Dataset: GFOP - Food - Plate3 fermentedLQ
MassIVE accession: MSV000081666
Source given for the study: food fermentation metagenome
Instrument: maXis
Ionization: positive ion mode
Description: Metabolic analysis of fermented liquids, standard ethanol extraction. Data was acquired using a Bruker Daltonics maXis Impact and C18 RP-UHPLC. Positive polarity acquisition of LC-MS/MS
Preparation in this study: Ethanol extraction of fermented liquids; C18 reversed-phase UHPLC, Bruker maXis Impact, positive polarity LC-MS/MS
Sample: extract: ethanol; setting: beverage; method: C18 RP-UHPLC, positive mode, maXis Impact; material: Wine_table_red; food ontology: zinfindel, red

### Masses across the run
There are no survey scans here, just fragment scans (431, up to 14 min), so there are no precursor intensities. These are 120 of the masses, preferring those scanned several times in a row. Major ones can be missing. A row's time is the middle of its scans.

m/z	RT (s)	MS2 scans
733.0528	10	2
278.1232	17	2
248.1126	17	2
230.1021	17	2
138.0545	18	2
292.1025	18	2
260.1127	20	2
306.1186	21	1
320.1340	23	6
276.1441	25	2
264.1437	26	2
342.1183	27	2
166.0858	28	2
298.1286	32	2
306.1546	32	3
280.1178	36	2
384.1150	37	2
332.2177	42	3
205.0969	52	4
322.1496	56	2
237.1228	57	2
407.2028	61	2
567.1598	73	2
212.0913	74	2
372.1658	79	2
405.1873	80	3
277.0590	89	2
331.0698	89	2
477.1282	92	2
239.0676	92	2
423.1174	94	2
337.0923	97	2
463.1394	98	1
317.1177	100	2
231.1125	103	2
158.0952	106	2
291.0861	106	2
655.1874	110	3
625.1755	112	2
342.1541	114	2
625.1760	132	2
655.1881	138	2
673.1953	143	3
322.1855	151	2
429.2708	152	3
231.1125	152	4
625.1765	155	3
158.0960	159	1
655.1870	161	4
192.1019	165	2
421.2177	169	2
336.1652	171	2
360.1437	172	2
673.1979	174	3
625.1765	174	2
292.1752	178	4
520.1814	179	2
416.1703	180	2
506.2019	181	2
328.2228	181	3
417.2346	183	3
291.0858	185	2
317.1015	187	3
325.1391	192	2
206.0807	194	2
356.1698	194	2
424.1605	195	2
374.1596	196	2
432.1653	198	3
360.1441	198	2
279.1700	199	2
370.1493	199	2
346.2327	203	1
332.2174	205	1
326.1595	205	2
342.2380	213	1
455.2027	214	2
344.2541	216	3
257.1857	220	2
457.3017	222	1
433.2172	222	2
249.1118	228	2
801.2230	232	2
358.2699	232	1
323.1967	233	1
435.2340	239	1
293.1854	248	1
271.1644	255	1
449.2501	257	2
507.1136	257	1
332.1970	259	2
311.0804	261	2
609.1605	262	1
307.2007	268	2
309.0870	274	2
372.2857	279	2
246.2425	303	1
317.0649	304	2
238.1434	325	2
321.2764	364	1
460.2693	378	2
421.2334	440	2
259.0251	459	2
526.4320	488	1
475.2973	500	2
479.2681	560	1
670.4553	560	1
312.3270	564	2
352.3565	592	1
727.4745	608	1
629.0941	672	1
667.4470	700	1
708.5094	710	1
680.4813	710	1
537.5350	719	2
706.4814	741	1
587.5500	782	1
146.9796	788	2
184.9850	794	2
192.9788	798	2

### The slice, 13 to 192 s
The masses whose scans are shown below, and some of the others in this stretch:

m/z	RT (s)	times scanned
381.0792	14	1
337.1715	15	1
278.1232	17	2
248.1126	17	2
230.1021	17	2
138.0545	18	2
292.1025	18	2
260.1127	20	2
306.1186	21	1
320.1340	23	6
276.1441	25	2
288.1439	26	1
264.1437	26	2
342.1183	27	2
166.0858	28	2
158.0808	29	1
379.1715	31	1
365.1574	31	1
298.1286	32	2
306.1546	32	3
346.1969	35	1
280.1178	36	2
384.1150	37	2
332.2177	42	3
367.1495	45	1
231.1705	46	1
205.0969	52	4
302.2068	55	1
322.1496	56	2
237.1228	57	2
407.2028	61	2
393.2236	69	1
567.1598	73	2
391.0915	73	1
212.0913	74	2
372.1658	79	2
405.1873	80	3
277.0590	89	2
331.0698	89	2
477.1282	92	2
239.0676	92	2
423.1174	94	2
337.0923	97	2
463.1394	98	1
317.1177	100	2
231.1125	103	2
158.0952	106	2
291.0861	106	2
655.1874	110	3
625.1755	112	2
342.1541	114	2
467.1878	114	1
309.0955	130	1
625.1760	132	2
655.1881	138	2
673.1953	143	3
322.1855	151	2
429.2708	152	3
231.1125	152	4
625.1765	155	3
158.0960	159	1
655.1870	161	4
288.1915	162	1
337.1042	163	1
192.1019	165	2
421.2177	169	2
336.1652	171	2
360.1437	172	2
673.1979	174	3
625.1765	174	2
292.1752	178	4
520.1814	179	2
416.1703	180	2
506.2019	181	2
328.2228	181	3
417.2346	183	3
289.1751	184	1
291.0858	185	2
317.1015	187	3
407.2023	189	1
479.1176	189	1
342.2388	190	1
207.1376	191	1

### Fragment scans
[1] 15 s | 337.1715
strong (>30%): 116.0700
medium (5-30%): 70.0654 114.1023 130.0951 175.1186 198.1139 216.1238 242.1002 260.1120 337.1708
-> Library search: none. Tentative formulas, best first: C12H25N4O7+ 0.10. Precursor loses C6H10O5 to 175.1186. Low-mass fragments fit 116.0700 C5H10NO2+, 70.0654 C4H8N+.

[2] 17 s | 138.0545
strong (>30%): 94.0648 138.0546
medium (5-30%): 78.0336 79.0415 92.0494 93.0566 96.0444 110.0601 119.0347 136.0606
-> Formula C7H7NO2, ion [M+H]+. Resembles Trigonelline (C[n+]1cccc(C(=O)[O-])c1) but not peak for peak; possibly an isomer. Belongs to Pyridines and derivatives.
Fragment ions: 138.0546 C7H8NO2+ (precursor) | 110.0601 C6H8NO+ (CO lost) | 96.0444 C5H6NO+ (C2H2O lost) | 94.0648 C6H8N+ (CO2 lost) | 93.0566 C6H7N+• | 92.0494 C6H6N+ (CH2O2 lost) | 79.0415 C5H5N+• | 78.0336 C5H4N+ (C2H4O2 lost)

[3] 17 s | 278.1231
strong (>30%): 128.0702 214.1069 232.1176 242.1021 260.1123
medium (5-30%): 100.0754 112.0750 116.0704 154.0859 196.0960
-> C11H20NO7+; most likely C11H19NO7 as [M+H]+. No structure assigned. Likely class: Carboxylic acids and derivatives.
Chance of each structure for C11H19NO7 [M+H]+: O=C(CN1CCCC1C(=O)O)C(O)C(O)C(O)CO 25% | O=C(O)C1CCCN1CC1(O)OCC(O)C(O)C1O 12% | N-(1-Deoxy-1-fructosyl)proline, O=C(O)C1CCCN1CC1(O)OC(CO)C(O)C1O 7% | O=C(O)C1CCCN1C1C(O)OC(CO)C(O)C1O 5% | something else 51%
Fragment ions: 260.1123 C11H18NO6+ (H2O lost) | 242.1021 C11H16NO5+ (2 H2O lost) | 232.1176 C10H18NO5+ (CH2O2 lost) | 214.1069 C10H16NO4+ (CH2O2 + H2O lost) | 196.0960 C10H14NO3+ | 154.0859 C8H12NO2+ | 128.0702 C6H10NO2+ | 116.0704 C5H10NO2+ | 112.0750 C6H10NO+ | 100.0754 C5H10NO+

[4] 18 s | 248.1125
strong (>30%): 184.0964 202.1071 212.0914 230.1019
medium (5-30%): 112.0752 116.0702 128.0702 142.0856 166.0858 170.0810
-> C10H18NO6+; most likely C10H17NO6 as [M+H]+. No structure assigned.
Fragment ions: 230.1019 C10H16NO5+ (H2O lost) | 212.0914 C10H14NO4+ (2 H2O lost) | 202.1071 C9H16NO4+ (CH2O2 lost) | 184.0964 C9H14NO3+ (CH2O2 + H2O lost) | 170.0810 C8H12NO3+ (C2H6O3 lost) | 166.0858 C9H12NO2+ | 142.0856 C7H12NO2+ | 128.0702 C6H10NO2+ | 116.0702 C5H10NO2+ | 112.0752 C6H10NO+

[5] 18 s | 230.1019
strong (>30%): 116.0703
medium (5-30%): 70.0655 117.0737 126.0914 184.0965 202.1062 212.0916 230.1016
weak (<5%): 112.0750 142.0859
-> Comes out with scan 4, and together they fit one molecule, C10H17NO6, as [M+H]+ there and [M+H-H2O]+ here. That would make the ion C10H16NO5+.
Fragment ions: 230.1016 C10H16NO5+ (precursor) | 212.0916 C10H14NO4+ (H2O lost) | 202.1062 C9H16NO4+ (CO lost) | 184.0965 C9H14NO3+ (CH2O2 lost) | 142.0859 C7H12NO2+ (C3H4O3 lost) | 126.0914 C7H12NO+ | 116.0703 C5H10NO2+ | 112.0750 C6H10NO+ | 70.0655 C4H8N+

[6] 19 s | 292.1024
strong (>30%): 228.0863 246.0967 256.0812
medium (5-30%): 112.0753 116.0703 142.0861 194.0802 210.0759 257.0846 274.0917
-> Ion formula C11H18NO8+; adduct and structure open. Likely class: Carboxylic acids and derivatives.
Fragment ions: 274.0917 C11H16NO7+ (H2O lost) | 256.0812 C11H14NO6+ (2 H2O lost) | 246.0967 C10H16NO6+ (CH2O2 lost) | 228.0863 C10H14NO5+ (CH2O2 + H2O lost) | 210.0759 C10H12NO4+ | 194.0802 C10H12NO3+ | 142.0861 C7H12NO2+ | 116.0703 C5H10NO2+ | 112.0753 C6H10NO+

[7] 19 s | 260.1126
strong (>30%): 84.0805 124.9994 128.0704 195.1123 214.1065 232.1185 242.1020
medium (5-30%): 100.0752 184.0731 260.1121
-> Comes out with scan 3, and together they fit one molecule, C11H19NO7, as [M+H]+ there and [M+H-H2O]+ here. So this ion is probably C11H18NO6+.
Fragment ions: 260.1121 C11H18NO6+ (precursor) | 242.1020 C11H16NO5+ (H2O lost) | 232.1185 C10H18NO5+ (CO lost) | 214.1065 C10H16NO4+ (CH2O2 lost) | 128.0704 C6H10NO2+ | 100.0752 C5H10NO+ | 84.0805 C5H10N+

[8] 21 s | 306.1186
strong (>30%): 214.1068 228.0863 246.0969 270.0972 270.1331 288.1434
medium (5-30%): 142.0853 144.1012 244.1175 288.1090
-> C12H20NO8+; most likely C12H19NO8 as [M+H]+. No structure assigned.
Fragment ions: 270.0972 C12H16NO6+ (2 H2O lost) | 246.0969 C10H16NO6+ (C2H4O2 lost) | 244.1175 C11H18NO5+ (CH2O3 lost) | 228.0863 C10H14NO5+ (C2H6O3 lost) | 214.1068 C10H16NO4+ (C2H4O4 lost) | 144.1012 C7H14NO2+ | 142.0853 C7H12NO2+

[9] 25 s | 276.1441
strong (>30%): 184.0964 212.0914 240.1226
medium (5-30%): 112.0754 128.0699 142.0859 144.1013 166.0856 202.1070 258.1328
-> Ion formula C12H22NO6+; adduct and structure open.
Fragment ions: 258.1328 C12H20NO5+ (H2O lost) | 240.1226 C12H18NO4+ (2 H2O lost) | 212.0914 C10H14NO4+ | 202.1070 C9H16NO4+ (C3H6O2 lost) | 184.0964 C9H14NO3+ (C3H8O3 lost) | 166.0856 C9H12NO2+ | 144.1013 C7H14NO2+ | 142.0859 C7H12NO2+ | 128.0699 C6H10NO2+ | 112.0754 C6H10NO+

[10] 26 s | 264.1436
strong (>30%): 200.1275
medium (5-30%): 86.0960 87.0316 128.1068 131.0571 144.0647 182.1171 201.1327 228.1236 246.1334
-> C11H22NO6+; most likely C11H21NO6 as [M+H]+. No structure assigned. Likely class: Carboxylic acids and derivatives.
Chance of each structure for C11H21NO6 [M+H]+: CC(C)CC(NCC(=O)C(O)C(O)CO)C(=O)O 19% | CC(C)CC(NCC1(O)OCC(O)C1O)C(=O)O (in silico) 16% | something else 65%
Fragment ions: 246.1334 C11H20NO5+ (H2O lost) | 228.1236 C11H18NO4+ (2 H2O lost) | 200.1275 C10H18NO3+ (CH2O2 + H2O lost) | 182.1171 C10H16NO2+ | 144.0647 C6H10NO3+ | 128.1068 C7H14NO+ | 86.0960 C5H12N+

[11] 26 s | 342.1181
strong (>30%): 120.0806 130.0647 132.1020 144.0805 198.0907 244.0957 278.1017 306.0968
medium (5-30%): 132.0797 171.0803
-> C15H20NO8+; most likely C15H19NO8 as [M+H]+. No structure assigned. Likely class: Carboxylic acids and derivatives.
Chance of each structure for C15H19NO8 [M+H]+: O=C(O)C(Cc1ccccc1)NCC(=O)C(O)C(O)C(O)C(=O)O 13% | O=C(O)C(Cc1ccccc1)NC(=O)C1OC(O)C(O)C(O)C1O (in silico) 11% | something else 76%
Fragment ions: 306.0968 C15H16NO6+ (2 H2O lost) | 278.1017 C14H16NO5+ (CH2O2 + H2O lost) | 244.0957 C14H14NO3+ | 198.0907 C13H12NO+ | 171.0803 C12H11O+ | 144.0805 C10H10N+ | 132.1020 C6H14NO2+ | 132.0797 C9H10N+ | 130.0647 C9H8N+ | 120.0806 C8H10N+

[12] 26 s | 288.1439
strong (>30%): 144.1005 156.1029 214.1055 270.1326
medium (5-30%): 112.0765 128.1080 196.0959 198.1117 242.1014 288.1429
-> Ion formula C13H22NO6+; adduct and structure open. Likely class: Carboxylic acids and derivatives.
Fragment ions: 288.1429 C13H22NO6+ (precursor) | 270.1326 C13H20NO5+ (H2O lost) | 242.1014 C11H16NO5+ (C2H6O lost) | 214.1055 C10H16NO4+ (C3H6O2 lost) | 198.1117 C10H16NO3+ (C3H6O3 lost) | 196.0959 C10H14NO3+ (C3H8O3 lost) | 144.1005 C7H14NO2+

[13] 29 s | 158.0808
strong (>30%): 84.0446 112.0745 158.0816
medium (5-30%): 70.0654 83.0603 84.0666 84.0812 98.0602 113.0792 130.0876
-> Ion formula C7H12NO3+; adduct and structure open.
Fragment ions: 158.0816 C7H12NO3+ (precursor) | 112.0745 C6H10NO+ (CH2O2 lost) | 98.0602 C5H8NO+ (C2H4O2 lost) | 84.0812 C5H10N+ (C2H2O3 lost) | 84.0446 C4H6NO+ (C3H6O2 lost) | 70.0654 C4H8N+ (C3H4O3 lost)

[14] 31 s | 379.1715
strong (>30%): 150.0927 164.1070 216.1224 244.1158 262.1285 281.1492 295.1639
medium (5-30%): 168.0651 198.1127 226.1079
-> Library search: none. Formula: undetermined. Low-mass fragments fit 164.1070 C10H14NO+.

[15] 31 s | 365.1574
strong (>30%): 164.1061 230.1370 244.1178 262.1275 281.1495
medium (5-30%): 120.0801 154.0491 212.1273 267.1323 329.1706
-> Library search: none. Formula: undetermined. Low-mass fragments fit 120.0801 C8H10N+. Commonly read as 120.0801 (phenylalanine immonium), though other structures fit.

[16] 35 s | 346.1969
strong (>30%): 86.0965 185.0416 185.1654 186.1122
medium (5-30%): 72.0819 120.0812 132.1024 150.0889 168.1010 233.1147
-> Tentatively Leu-Asp-Val, CC(C)CC(N)C(=O)NC(CC(=O)O)C(=O)NC(C(=O)O)C(C)C or a related isomer (C15H27N3O6, [M+H]+).
Fragment ions: 233.1147 C12H15N3O2+• | 186.1122 C9H16NO3+ | 185.1654 C10H21N2O+ | 185.0416 C6H7N3O4+• | 168.1010 C9H14NO2+ | 132.1024 C6H14NO2+ | 120.0812 C8H10N+ | 86.0965 C5H12N+

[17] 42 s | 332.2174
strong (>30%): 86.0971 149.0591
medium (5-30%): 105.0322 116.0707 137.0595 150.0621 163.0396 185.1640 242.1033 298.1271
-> C15H30N3O5+; most likely C15H29N3O5 as [M+H]+. No structure assigned.
Fragment ions: 185.1640 C10H21N2O+ | 163.0396 C9H7O3+ | 149.0591 C9H9O2+ | 137.0595 C8H9O2+ | 116.0707 C5H10NO2+ | 86.0971 C5H12N+

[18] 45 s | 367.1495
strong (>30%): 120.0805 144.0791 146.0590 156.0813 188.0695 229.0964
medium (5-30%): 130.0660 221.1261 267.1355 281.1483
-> [M+H]+ of C17H22N2O7; best candidate, uncertain: 1-beta-D-Glucopyranosyl-L-tryptophan, NC(Cc1cn(C2OC(CO)C(O)C(O)C2O)c2ccccc12)C(=O)O. Likely class: Nucleoside and nucleotide analogues.
Chance of each structure for C17H22N2O7 [M+H]+: 1-beta-D-Glucopyranosyl-L-tryptophan, NC(Cc1cn(C2OC(CO)C(O)C(O)C2O)c2ccccc12)C(=O)O 66% | Tryptophan 2-C-mannoside, NC(Cc1c(C2OC(CO)C(O)C(O)C2O)[nH]c2ccccc12)C(=O)O 9% | something else 25%
Fragment ions: 281.1483 C14H21N2O4+ (C3H2O3 lost) | 229.0964 C13H13N2O2+ | 188.0695 C11H10NO2+ | 156.0813 C11H10N+ | 146.0590 C9H8NO+ | 120.0805 C8H10N+

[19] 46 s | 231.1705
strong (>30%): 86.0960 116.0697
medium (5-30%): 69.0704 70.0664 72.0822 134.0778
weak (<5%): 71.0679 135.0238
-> Tentatively H-Ile-Val-OH, CCC(C)C(N)C(=O)NC(C(=O)O)C(C)C or a related isomer (C11H22N2O3, [M+H]+). Likely class: Carboxylic acids and derivatives.
Chance of each structure for C11H22N2O3 [M+H]+: H-Ile-Val-OH, CCC(C)C(N)C(=O)NC(C(=O)O)C(C)C 11% | Leucylvaline, CC(C)CC(N)C(=O)NC(C(=O)O)C(C)C 9% | something else 80%
Fragment ions: 116.0697 C5H10NO2+ | 86.0960 C5H12N+ | 69.0704 C5H9+

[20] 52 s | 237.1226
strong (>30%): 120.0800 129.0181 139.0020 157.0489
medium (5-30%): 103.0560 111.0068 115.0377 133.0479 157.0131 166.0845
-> Tentative composition C12H17N2O3+. Some main peaks are unassigned, so the spectrum may be mixed.

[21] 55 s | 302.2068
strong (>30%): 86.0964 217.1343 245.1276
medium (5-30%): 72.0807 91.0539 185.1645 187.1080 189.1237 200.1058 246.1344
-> Tentative composition C14H28N3O4+.
Fragment ions: 217.1343 C13H17N2O+ | 189.1237 C8H17N2O3+ | 187.1080 C8H15N2O3+ | 185.1645 C10H21N2O+ | 91.0539 C7H7+ | 86.0964 C5H12N+ | 72.0807 C4H10N+

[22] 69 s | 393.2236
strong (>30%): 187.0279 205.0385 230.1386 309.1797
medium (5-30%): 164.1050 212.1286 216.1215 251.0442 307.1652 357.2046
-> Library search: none. Formula: undetermined.

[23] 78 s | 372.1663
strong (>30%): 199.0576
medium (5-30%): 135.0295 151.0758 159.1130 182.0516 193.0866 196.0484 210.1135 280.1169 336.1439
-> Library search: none. Formula: undetermined. Precursor loses 2 H2O to 336.1439. Low-mass fragments fit 151.0758 C9H11O2+.

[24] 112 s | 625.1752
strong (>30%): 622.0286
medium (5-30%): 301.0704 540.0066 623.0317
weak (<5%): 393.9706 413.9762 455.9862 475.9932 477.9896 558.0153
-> Ion formula C28H33O16+; adduct and structure open. Some main peaks are unassigned, so the spectrum may be mixed.

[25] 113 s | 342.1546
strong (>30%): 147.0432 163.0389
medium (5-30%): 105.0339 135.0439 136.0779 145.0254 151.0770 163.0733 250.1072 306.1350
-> Tentative composition C16H24NO7+. This spectrum alone may not be enough to confirm it.
Fragment ions: 250.1072 C13H16NO4+ (C3H8O3 lost) | 163.0389 C9H7O3+ | 147.0432 C9H7O2+ | 135.0439 C8H7O2+ | 105.0339 C7H5O+

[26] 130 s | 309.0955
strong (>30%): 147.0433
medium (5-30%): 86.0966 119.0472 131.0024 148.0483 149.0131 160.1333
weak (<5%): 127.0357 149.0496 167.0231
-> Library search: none. Formula: undetermined. Precursor loses C6H10O5 to 147.0433. Low-mass fragments fit 160.1333 C8H18NO2+, 86.0966 C5H12N+.

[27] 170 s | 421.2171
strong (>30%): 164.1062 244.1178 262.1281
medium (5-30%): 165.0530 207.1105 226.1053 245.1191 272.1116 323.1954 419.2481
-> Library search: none. Formula: undetermined.

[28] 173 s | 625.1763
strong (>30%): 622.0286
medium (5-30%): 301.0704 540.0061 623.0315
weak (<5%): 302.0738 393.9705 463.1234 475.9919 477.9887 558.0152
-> Tentative composition C28H33O16+. Some main peaks are unassigned, so the spectrum may be mixed.

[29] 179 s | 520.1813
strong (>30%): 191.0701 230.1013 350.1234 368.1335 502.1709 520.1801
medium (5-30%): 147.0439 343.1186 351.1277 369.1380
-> C25H30NO11+; most likely C25H29NO11 as [M+H]+. No structure assigned.
Fragment ions: 520.1801 C25H30NO11+ (precursor) | 502.1709 C25H28NO10+ (H2O lost) | 368.1335 C17H22NO8+ | 350.1234 C17H20NO7+ | 343.1186 C19H19O6+ | 230.1013 C10H16NO5+ | 191.0701 C11H11O3+ | 147.0439 C9H7O2+

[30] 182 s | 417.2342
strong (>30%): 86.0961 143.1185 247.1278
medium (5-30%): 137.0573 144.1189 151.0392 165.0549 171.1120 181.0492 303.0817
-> C18H33N4O7+; most likely C18H32N4O7 as [M+H]+. No structure assigned.
Fragment ions: 247.1278 C10H19N2O5+ | 171.1120 C8H15N2O2+ | 165.0549 C9H9O3+ | 151.0392 C8H7O3+ | 143.1185 C7H15N2O+ | 137.0573 C6H7N3O+• | 86.0961 C5H12N+

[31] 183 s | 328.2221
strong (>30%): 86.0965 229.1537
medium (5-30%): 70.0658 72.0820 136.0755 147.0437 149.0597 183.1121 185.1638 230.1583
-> C16H30N3O4+; most likely C16H29N3O4 as [M+H]+. No structure assigned.
Chance of each structure for C16H29N3O4 [M+H]+: Diprotin B, CC(C)CC(NC(=O)C1CCCN1C(=O)C(N)C(C)C)C(=O)O 22% | CCC(C)C(NC(=O)C1CCCN1C(=O)C(N)C(C)C)C(=O)O 13% | Val-Leu-Pro, CC(C)CC(NC(=O)C(N)C(C)C)C(=O)N1CCCC1C(=O)O 6% | something else 59%
Fragment ions: 229.1537 C11H21N2O3+ (C5H9NO lost) | 185.1638 C10H21N2O+ | 183.1121 C9H15N2O2+ | 149.0597 C9H9O2+ | 147.0437 C9H7O2+ | 136.0755 C8H10NO+ | 86.0965 C5H12N+ | 70.0658 C4H8N+

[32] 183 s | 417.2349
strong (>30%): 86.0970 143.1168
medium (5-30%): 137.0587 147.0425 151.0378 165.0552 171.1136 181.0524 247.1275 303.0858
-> C18H33N4O7+; most likely C18H32N4O7 as [M+H]+. No structure assigned.
Fragment ions: 247.1275 C10H19N2O5+ | 165.0552 C9H9O3+ | 151.0378 C8H7O3+ | 143.1168 C7H15N2O+ | 137.0587 C8H9O2+ | 86.0970 C5H12N+

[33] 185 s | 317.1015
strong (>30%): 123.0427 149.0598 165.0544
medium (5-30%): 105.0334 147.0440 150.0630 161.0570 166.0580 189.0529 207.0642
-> Ion formula C17H17O6+; adduct and structure open.
Fragment ions: 207.0642 C11H11O4+ | 189.0529 C11H9O3+ | 165.0544 C9H9O3+ | 149.0598 C9H9O2+ | 147.0440 C9H7O2+ | 123.0427 C7H7O2+ | 105.0334 C7H5O+

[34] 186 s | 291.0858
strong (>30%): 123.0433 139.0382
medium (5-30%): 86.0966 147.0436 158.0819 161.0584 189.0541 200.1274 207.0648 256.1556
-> C15H14O6, [M+H]+: epicatechin or an isomer (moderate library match). Oc1cc(O)c2c(c1)OC(c1ccc(O)c(O)c1)C(O)C2 The spectrum does not separate it from 3`,4,4`,5,7-Pentahydroxyflavan (Oc1cc(O)c2c(c1)OC(c1ccc(O)c(O)c1)CC2O). Compound class: Phenylpropanoids and polyketides / Flavonoids.
Fragment ions: 207.0648 C11H11O4+ (C4H4O2 lost) | 189.0541 C11H9O3+ | 161.0584 C10H9O2+ | 147.0436 C9H7O2+ | 139.0382 C7H7O3+ | 123.0433 C7H7O2+

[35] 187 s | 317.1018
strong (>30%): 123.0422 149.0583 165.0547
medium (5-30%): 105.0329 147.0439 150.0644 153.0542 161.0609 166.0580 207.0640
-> Ion formula C17H17O6+; adduct and structure open.
Fragment ions: 207.0640 C11H11O4+ | 165.0547 C9H9O3+ | 153.0542 C8H9O3+ | 149.0583 C9H9O2+ | 147.0439 C9H7O2+ | 105.0329 C7H5O+

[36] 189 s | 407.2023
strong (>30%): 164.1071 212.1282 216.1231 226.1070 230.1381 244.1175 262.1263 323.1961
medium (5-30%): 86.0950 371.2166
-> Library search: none. Tentative formulas, best first: C17H31N2O9+ 0.14. Low-mass fragments fit 164.1071 C10H14NO+.

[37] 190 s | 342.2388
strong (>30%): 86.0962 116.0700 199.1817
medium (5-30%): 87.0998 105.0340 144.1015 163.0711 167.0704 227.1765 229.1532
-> Tentatively Ile-Ile-Pro, CCC(C)C(N)C(=O)NC(C(=O)N1CCCC1C(=O)O)C(C)CC or a related isomer (C17H31N3O4, [M+H]+). Likely class: Carboxylic acids and derivatives.
Chance of each structure for C17H31N3O4 [M+H]+: Ile-Ile-Pro, CCC(C)C(N)C(=O)NC(C(=O)N1CCCC1C(=O)O)C(C)CC 24% | Ile-Leu-Pro, CCC(C)C(N)C(=O)NC(CC(C)C)C(=O)N1CCCC1C(=O)O 8% | Leu-Ile-Pro, CCC(C)C(NC(=O)C(N)CC(C)C)C(=O)N1CCCC1C(=O)O 5% | Leu-Leu-Pro, CC(C)CC(N)C(=O)NC(CC(C)C)C(=O)N1CCCC1C(=O)O 5% | something else 58%
Fragment ions: 229.1532 C11H21N2O3+ | 167.0704 C9H11O3+ | 163.0711 C5H11N2O4+ | 144.1015 C7H14NO2+ | 116.0700 C5H10NO2+ | 105.0340 C7H5O+ | 86.0962 C5H12N+

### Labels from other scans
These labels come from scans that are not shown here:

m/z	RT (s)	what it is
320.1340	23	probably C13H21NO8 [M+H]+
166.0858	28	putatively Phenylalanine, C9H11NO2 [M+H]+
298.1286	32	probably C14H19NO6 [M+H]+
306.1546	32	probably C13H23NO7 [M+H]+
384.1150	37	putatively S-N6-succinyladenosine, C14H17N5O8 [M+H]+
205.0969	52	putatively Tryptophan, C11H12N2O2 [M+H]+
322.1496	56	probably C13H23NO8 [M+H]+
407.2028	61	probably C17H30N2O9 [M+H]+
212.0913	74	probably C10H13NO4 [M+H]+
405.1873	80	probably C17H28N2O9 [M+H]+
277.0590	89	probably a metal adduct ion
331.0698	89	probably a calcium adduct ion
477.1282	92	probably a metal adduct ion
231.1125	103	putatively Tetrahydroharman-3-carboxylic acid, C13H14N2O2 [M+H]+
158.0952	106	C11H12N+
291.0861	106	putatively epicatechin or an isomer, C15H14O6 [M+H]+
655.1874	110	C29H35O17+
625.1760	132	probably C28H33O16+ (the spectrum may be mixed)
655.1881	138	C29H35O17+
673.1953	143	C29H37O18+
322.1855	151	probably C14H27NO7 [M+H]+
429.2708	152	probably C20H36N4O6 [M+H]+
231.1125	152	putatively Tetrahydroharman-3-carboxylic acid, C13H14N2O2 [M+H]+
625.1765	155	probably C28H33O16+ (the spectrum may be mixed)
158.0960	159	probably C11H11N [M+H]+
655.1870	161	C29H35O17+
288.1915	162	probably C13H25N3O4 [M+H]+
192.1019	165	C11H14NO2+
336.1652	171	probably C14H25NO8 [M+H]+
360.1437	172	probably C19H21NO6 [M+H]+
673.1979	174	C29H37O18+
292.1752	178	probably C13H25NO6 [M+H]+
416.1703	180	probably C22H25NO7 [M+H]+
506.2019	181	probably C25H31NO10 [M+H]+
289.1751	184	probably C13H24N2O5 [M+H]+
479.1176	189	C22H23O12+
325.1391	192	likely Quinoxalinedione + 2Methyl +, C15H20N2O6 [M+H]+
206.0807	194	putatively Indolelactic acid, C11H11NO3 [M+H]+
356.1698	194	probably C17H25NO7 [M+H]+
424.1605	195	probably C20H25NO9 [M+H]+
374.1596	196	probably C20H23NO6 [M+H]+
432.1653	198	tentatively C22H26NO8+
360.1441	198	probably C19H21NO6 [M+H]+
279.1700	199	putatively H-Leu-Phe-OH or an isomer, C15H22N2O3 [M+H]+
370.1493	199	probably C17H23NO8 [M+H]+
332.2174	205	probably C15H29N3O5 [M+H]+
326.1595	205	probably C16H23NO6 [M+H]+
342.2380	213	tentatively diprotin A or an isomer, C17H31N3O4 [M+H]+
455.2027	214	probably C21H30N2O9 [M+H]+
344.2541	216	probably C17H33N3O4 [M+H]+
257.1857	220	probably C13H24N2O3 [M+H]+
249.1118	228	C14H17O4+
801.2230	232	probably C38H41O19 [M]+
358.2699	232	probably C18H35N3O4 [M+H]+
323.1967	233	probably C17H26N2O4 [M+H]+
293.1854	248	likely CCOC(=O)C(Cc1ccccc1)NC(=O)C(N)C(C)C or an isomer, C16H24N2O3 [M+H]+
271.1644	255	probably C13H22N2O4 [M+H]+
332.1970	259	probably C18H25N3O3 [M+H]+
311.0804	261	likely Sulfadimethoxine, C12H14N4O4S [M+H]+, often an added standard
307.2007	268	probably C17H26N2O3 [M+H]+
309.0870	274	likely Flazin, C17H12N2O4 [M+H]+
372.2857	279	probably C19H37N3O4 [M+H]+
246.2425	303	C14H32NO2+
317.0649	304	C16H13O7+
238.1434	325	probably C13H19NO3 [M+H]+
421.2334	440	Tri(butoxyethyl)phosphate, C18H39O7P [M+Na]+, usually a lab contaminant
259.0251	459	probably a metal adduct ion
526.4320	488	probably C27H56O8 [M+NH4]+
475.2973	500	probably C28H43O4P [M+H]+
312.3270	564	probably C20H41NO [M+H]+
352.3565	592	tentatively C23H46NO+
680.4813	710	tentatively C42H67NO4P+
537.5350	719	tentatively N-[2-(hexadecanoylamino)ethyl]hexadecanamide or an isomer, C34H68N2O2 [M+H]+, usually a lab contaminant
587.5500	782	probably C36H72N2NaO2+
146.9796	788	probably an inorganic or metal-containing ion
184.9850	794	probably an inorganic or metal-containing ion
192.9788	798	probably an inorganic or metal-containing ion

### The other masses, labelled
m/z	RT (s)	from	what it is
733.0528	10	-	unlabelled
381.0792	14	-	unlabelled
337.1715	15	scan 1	unlabelled
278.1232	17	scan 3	probably C11H19NO7 [M+H]+
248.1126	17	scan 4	probably C10H17NO6 [M+H]+
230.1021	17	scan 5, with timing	probably [M+H-H2O]+ of the molecule that gives 248.1126 (C10H17NO6)
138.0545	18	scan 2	tentatively Trigonelline or an isomer, C7H7NO2 [M+H]+
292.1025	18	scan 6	C11H18NO8+
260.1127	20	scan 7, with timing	probably [M+H-H2O]+ of the molecule that gives 278.1232 (C11H19NO7)
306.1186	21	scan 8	probably C12H19NO8 [M+H]+
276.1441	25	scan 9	C12H22NO6+
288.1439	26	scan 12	C13H22NO6+
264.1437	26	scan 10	probably C11H21NO6 [M+H]+
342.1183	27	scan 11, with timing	probably C15H19NO8 [M+H]+, though it may just be [M+Na]+ of the molecule that gives 320.1340 (C13H21NO8)
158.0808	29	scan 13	C7H12NO3+
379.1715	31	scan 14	unlabelled
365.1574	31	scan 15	unlabelled
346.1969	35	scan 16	tentatively Leu-Asp-Val or an isomer, C15H27N3O6 [M+H]+
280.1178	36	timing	probably [M+H-H2O]+ of the molecule that gives 298.1286 (C14H19NO6)
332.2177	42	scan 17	probably C15H29N3O5 [M+H]+
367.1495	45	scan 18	tentatively 1-beta-D-Glucopyranosyl-L-tryptophan, C17H22N2O7 [M+H]+
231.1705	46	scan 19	tentatively H-Ile-Val-OH or an isomer, C11H22N2O3 [M+H]+
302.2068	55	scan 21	tentatively C14H28N3O4+
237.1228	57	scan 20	tentatively C12H17N2O3+ (the spectrum may be mixed)
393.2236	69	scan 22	unlabelled
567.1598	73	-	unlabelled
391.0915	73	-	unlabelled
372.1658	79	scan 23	unlabelled
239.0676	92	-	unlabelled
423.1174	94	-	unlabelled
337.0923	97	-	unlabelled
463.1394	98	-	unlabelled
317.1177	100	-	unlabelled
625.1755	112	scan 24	probably C28H33O16+ (the spectrum may be mixed)
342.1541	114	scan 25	tentatively C16H24NO7+
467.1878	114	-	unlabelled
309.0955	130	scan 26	unlabelled
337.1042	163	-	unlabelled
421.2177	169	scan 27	unlabelled
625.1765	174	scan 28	tentatively C28H33O16+ (the spectrum may be mixed)
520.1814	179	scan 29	probably C25H29NO11 [M+H]+
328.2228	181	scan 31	probably C16H29N3O4 [M+H]+
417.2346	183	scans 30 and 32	probably C18H32N4O7 [M+H]+
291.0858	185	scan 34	tentatively epicatechin or an isomer, C15H14O6 [M+H]+
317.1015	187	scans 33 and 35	C17H17O6+
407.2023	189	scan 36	unlabelled
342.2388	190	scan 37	tentatively Ile-Ile-Pro or an isomer, C17H31N3O4 [M+H]+
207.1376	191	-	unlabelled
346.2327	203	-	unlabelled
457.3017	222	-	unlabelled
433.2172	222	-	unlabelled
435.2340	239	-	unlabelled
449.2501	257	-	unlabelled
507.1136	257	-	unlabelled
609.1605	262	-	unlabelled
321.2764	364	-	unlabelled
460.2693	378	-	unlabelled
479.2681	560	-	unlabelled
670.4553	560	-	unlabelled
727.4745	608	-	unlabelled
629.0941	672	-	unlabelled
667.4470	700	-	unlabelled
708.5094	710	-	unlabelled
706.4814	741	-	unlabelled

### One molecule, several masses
- At 17 s, 2 masses probably come from one molecule, C11H19NO7: 278.1232 [M+H]+ and 260.1127 [M+H-H2O]+.
- At 17 s, 2 masses probably come from one molecule, C10H17NO6: 248.1126 [M+H]+ and 230.1021 [M+H-H2O]+.
- At 32 s, 2 masses probably come from one molecule, C14H19NO6: 298.1286 [M+H]+ and 280.1178 [M+H-H2O]+.